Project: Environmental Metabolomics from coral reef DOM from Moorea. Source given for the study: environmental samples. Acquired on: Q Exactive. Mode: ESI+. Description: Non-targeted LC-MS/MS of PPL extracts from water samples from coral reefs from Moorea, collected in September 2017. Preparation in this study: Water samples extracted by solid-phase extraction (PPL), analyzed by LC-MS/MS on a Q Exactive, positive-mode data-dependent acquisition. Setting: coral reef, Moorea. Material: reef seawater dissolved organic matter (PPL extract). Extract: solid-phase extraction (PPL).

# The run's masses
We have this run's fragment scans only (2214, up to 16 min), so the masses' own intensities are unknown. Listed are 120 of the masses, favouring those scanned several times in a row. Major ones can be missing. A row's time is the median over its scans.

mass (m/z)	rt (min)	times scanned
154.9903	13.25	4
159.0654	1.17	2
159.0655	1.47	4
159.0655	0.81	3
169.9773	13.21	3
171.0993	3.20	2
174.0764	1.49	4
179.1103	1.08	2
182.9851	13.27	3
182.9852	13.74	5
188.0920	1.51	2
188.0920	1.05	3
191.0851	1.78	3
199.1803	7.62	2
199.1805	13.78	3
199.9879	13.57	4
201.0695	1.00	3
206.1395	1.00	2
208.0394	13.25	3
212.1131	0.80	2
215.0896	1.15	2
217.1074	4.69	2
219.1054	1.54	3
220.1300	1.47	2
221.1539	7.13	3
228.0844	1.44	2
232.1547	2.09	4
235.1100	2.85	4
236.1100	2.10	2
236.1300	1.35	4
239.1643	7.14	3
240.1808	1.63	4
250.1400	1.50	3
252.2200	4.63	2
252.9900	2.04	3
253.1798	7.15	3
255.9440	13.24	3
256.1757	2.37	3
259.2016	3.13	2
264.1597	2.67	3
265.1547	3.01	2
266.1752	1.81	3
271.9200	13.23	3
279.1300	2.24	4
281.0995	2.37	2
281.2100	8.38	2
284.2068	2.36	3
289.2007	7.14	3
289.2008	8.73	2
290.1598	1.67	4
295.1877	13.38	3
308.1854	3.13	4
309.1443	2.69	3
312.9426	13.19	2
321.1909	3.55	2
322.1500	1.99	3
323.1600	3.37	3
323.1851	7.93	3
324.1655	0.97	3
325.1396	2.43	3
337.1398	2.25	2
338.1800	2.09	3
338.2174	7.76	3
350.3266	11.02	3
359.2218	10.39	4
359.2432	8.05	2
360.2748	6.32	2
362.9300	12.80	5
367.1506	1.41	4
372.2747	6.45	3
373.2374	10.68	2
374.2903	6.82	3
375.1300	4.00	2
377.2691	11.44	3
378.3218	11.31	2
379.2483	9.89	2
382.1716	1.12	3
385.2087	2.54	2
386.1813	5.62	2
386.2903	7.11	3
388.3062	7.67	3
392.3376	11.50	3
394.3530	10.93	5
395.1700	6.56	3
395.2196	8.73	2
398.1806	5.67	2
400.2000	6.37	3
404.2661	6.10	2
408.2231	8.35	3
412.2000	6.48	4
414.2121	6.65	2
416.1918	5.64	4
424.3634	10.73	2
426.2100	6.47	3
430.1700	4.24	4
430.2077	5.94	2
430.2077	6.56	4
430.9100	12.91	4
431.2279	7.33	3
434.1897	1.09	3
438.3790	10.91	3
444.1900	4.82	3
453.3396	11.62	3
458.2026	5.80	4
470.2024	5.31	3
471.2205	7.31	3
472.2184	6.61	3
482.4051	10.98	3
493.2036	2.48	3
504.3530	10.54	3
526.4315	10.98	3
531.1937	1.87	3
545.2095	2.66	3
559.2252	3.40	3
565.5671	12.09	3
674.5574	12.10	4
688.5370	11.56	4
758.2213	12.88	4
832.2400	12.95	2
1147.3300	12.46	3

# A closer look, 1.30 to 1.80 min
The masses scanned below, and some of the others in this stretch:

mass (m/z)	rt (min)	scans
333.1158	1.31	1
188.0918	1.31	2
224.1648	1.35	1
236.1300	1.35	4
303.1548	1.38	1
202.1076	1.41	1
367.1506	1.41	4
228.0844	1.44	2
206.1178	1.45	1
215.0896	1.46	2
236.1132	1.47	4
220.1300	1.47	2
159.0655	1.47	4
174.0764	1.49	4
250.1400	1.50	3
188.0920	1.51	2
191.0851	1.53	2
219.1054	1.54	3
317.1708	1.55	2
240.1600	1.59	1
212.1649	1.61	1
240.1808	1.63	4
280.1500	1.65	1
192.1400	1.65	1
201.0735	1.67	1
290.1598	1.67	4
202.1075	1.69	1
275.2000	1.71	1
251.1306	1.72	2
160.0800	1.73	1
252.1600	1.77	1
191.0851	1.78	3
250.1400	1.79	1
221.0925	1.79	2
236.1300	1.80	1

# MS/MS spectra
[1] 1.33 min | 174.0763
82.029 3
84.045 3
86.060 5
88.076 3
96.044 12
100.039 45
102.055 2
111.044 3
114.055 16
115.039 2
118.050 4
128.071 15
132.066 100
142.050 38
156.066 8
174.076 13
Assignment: Fragments: 142.050 C6H8NO3+, 132.066 C5H10NO3+, 100.039 C4H6NO2+. C7H12NO4+; most likely C7H11NO4 as [M+H]+. No structure assigned. Estimated probability 0.91.

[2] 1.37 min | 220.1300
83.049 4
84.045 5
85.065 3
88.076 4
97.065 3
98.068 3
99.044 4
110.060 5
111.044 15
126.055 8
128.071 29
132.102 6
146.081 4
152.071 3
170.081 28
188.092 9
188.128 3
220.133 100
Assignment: Small ions: 132.102 C6H14NO2+, 128.071 C6H10NO2+, 126.055 C6H8NO2+, 111.044 C6H7O2+, 110.060 C6H8NO+.

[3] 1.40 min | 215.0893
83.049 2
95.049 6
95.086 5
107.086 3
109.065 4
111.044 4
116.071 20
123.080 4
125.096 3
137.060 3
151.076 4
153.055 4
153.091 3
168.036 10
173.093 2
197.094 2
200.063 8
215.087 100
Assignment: Unknown.

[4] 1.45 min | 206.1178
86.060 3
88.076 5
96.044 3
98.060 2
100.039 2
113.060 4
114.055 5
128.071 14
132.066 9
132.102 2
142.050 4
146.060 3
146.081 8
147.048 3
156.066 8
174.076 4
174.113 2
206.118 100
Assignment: Mass differences fit C6H6 to 128.071. Assigned ions: 146.060 C9H8NO+, 128.071 C6H10NO2+, 114.055 C5H8NO2+, 113.060 C6H9O2+, 88.076 C4H10NO+, 86.060 C4H8NO+. Ion formula probably C12H16NO2+. Estimated probability 0.71.

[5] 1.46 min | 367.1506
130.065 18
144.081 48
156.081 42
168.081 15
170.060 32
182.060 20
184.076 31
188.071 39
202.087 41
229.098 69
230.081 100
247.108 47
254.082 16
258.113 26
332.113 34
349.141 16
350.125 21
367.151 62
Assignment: Mass differences fit NH3 to 350.125, H2O to 349.141, H2O + NH3 to 332.113. Ranked ion formulas (unconfirmed): C17H23N2O7+ 0.84. The first would be C17H22N2O7 as [M+H]+. Under C17H23N2O7+: assigned product ions: 247.108 C13H15N2O3+, 230.081 C13H12NO3+, 229.098 C13H13N2O2+, 144.081 C10H10N+.

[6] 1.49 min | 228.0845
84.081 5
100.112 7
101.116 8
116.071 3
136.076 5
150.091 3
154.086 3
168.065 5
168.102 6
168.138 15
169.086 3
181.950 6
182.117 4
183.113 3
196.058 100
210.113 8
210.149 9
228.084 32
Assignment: Mass differences fit CH4O to 196.058. Assigned product ions: 196.058 C7H11NNaO4+, 168.065 C8H10NO3+, 100.112 C6H14N+. C8H15NNaO5+; most likely C8H15NO5 as [M+Na]+. No structure assigned. Estimated probability 0.80.

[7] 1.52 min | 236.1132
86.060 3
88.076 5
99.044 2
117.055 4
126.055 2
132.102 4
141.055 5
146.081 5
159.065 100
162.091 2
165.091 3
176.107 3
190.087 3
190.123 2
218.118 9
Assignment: Peaks explained: 159.065 C7H11O4+, 141.055 C7H9O3+, 117.055 C5H9O3+. [M+NH4]+ of C9H14O6, probably triacetin, CC(=O)OCC(COC(C)=O)OC(C)=O. Estimated probability 0.79.
Structure candidates for C9H14O6 [M+NH4]+, most likely first:
triacetin, CC(=O)OCC(COC(C)=O)OC(C)=O (0.79)
1,1-diacetyloxypropan-2-yl acetate, CC(=O)OC(C)C(OC(C)=O)OC(C)=O (0.04)
none of these (0.17)

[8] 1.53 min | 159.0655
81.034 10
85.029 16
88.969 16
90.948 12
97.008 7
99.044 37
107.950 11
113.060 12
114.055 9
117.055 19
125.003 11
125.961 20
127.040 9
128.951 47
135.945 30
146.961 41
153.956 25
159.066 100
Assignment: Mass differences fit CH4O to 127.040, C2H2O to 117.055, CH2O2 to 113.060, C2H4O2 to 99.044. Fragments: 117.055 C5H9O3+, 113.060 C6H9O2+, 99.044 C5H7O2+, 85.029 C4H5O2+. Composition C7H11O4+; not identified further. Possibly formed in the source. Much of the strong signal is not assigned to this ion.

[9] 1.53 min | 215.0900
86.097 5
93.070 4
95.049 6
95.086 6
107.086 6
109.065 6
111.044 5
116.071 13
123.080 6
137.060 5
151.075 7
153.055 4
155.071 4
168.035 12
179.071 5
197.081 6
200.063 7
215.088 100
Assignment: Small ions: 151.075 C9H11O2+, 109.065 C7H9O+, 107.086 C8H11+, 95.086 C7H11+, 95.049 C6H7O+.

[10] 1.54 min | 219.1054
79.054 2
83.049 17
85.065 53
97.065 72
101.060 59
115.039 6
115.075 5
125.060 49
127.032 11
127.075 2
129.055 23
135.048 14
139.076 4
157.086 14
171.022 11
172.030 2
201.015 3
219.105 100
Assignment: Ion formula probably C10H19O3S+. This scan alone may not settle the call. Estimated probability 0.86.

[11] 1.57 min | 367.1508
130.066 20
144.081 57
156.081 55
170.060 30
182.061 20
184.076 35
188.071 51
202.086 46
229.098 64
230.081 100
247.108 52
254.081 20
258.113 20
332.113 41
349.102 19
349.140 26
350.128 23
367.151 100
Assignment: Mass differences fit H2O to 349.140, H2O + NH3 to 332.113. Ranked ion formulas (unconfirmed): C17H23N2O7+ 0.67. The first would be C17H22N2O7 as [M+H]+. Under C17H23N2O7+: fragments: 230.081 C13H12NO3+, 229.098 C13H13N2O2+, 156.081 C11H10N+, 144.081 C10H10N+.

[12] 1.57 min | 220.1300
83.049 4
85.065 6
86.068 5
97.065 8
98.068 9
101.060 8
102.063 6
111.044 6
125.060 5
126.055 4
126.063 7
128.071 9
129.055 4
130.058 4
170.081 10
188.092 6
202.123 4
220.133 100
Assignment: Small ions: 128.071 C6H10NO2+, 111.044 C6H7O2+, 101.060 C5H9O2+, 97.065 C6H9O+, 85.065 C5H9O+.

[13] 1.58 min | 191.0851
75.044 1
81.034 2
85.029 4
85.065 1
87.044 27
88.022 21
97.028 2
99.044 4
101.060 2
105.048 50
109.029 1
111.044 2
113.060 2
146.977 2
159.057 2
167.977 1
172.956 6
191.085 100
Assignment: C7H15N2O2S+; most likely C7H14N2O2S as [M+H]+. No structure assigned. Estimated probability 0.83.

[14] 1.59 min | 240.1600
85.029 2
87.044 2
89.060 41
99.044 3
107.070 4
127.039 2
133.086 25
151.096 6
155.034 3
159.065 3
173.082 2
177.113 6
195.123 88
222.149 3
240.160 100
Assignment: Ion formula probably C13H22NO3+. This scan alone may not settle the call.

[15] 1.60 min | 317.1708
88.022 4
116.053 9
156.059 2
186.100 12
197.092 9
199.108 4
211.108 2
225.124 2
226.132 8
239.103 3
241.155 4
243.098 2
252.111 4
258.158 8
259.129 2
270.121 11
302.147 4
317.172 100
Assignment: Assigned product ions: 241.155 C12H21N2O3+, 239.103 C11H15N2O4+, 199.108 C9H15N2O3+, 197.092 C9H13N2O3+. C14H25N2O6+; most likely C14H24N2O6 as [M+H]+. No structure assigned. Estimated probability 0.98.

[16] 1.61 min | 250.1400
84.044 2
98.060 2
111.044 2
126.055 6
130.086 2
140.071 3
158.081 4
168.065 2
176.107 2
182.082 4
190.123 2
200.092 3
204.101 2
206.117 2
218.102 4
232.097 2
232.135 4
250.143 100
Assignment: Small ions: 158.081 C7H12NO3+, 140.071 C7H10NO2+, 126.055 C6H8NO2+, 111.044 C6H7O2+, 98.060 C5H8NO+.

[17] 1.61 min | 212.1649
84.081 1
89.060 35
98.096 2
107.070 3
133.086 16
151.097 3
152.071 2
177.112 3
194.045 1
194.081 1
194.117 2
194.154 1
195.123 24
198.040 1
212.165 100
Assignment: Ion formula probably C12H22NO2+.

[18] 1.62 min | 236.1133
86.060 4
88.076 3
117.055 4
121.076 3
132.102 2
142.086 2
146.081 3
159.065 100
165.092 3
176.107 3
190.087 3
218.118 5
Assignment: Fragment formulas: 159.065 C7H11O4+, 117.055 C5H9O3+. [M+NH4]+ of C9H14O6, probably triacetin, CC(=O)OCC(COC(C)=O)OC(C)=O. Estimated probability 0.79.
Structure candidates for C9H14O6 [M+NH4]+, most likely first:
triacetin, CC(=O)OCC(COC(C)=O)OC(C)=O (0.79)
1,1-diacetyloxypropan-2-yl acetate, CC(=O)OC(C)C(OC(C)=O)OC(C)=O (0.04)
none of these (0.17)

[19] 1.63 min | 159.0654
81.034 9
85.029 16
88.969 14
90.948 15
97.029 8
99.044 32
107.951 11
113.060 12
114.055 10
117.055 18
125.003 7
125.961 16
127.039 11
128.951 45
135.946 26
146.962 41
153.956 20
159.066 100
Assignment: Mass differences fit CH4O to 127.039, C2H2O to 117.055, CH2O2 to 113.060, C2H4O2 to 99.044. Fragment formulas: 117.055 C5H9O3+, 113.060 C6H9O2+, 99.044 C5H7O2+, 85.029 C4H5O2+. Composition C7H11O4+; not identified further. Possibly formed in the source.

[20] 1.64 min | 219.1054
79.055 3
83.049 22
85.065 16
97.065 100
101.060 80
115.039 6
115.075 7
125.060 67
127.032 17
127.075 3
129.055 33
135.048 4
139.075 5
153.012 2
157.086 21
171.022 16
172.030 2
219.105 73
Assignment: Fragments: 129.055 C6H9O3+, 125.060 C7H9O2+, 101.060 C5H9O2+, 97.065 C6H9O+. Ion formula probably C10H19O3S+. Estimated probability 0.88.

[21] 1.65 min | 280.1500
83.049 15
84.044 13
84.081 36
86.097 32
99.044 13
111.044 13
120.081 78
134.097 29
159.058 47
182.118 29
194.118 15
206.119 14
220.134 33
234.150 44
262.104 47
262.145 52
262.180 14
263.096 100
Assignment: Small ions: 134.097 C9H12N+, 120.081 C8H10N+, 86.097 C5H12N+, 84.081 C5H10N+, 83.049 C5H7O+.

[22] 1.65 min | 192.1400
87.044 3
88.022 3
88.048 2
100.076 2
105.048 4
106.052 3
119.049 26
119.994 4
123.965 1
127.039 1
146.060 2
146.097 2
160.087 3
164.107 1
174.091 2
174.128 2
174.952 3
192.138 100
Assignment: Small ions: 174.128 C12H16N+, 164.107 C10H14NO+, 146.097 C10H12N+, 100.076 C5H10NO+.

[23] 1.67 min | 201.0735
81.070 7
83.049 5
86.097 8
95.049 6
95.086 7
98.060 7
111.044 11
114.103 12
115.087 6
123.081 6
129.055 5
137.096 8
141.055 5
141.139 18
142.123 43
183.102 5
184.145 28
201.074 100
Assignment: Small ions: 129.055 C6H9O3+, 98.060 C5H8NO+.

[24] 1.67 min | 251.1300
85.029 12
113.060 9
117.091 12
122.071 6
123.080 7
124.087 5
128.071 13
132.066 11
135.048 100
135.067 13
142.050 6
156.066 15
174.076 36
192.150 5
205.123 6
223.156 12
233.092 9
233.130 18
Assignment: Small ions: 117.091 C6H13O2+.

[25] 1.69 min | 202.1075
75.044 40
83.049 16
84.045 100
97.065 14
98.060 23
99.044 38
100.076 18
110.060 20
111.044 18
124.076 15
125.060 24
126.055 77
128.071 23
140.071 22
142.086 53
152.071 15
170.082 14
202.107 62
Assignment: Assigned product ions: 142.086 C7H12NO2+, 126.055 C6H8NO2+, 84.045 C4H6NO+, 75.044 C3H7O2+. Composition C9H16NO4+; not identified further. Estimated probability 1.00.

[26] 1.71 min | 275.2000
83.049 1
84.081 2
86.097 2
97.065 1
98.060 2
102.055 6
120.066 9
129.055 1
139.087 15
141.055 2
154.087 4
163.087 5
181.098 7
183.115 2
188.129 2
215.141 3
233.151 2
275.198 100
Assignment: Small ions: 97.065 C6H9O+, 86.097 C5H12N+, 84.081 C5H10N+, 83.049 C5H7O+.

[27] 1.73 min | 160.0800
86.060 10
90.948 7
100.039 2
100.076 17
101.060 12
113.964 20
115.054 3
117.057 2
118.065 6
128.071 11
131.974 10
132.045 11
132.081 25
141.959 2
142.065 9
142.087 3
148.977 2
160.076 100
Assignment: Small ions: 100.076 C5H10NO+, 86.060 C4H8NO+.

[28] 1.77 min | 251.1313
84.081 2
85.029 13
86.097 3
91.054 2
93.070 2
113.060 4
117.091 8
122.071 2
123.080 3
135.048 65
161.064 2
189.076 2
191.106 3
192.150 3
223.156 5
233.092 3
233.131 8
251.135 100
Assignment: Small ions: 117.091 C6H13O2+. Ranked ion formulas (unconfirmed): C11H23O4S+ 0.26.

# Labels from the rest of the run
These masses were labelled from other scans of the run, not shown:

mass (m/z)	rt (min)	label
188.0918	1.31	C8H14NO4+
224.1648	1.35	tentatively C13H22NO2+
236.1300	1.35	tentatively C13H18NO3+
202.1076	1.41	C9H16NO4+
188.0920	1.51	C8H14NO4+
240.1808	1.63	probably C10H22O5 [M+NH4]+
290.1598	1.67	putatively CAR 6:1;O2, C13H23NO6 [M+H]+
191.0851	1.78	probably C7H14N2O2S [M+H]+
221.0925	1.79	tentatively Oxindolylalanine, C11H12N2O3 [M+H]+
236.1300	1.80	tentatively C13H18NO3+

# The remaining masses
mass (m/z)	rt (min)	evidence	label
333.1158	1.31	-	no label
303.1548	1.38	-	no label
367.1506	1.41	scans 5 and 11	no label
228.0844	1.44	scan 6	probably C8H15NO5 [M+Na]+
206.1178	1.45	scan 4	tentatively C12H16NO2+
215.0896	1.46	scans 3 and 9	no label
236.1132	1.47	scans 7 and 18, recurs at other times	likely triacetin, C9H14O6 [M+NH4]+ (perhaps background, or a peak's tail)
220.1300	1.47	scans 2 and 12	no label
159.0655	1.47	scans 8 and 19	probably C7H11O4+ (the spectrum may be mixed)
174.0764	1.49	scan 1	probably C7H11NO4 [M+H]+
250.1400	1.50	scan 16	no label
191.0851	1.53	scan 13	probably C7H14N2O2S [M+H]+
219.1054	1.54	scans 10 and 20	tentatively C10H19O3S+
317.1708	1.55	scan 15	probably C14H24N2O6 [M+H]+
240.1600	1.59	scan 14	tentatively C13H22NO3+
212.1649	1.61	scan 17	tentatively C12H22NO2+
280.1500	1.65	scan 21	no label
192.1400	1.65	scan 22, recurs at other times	no label (perhaps background, or a peak's tail)
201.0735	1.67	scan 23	no label
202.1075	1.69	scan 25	C9H16NO4+
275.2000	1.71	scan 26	no label
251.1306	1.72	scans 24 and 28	no label
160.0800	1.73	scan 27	no label
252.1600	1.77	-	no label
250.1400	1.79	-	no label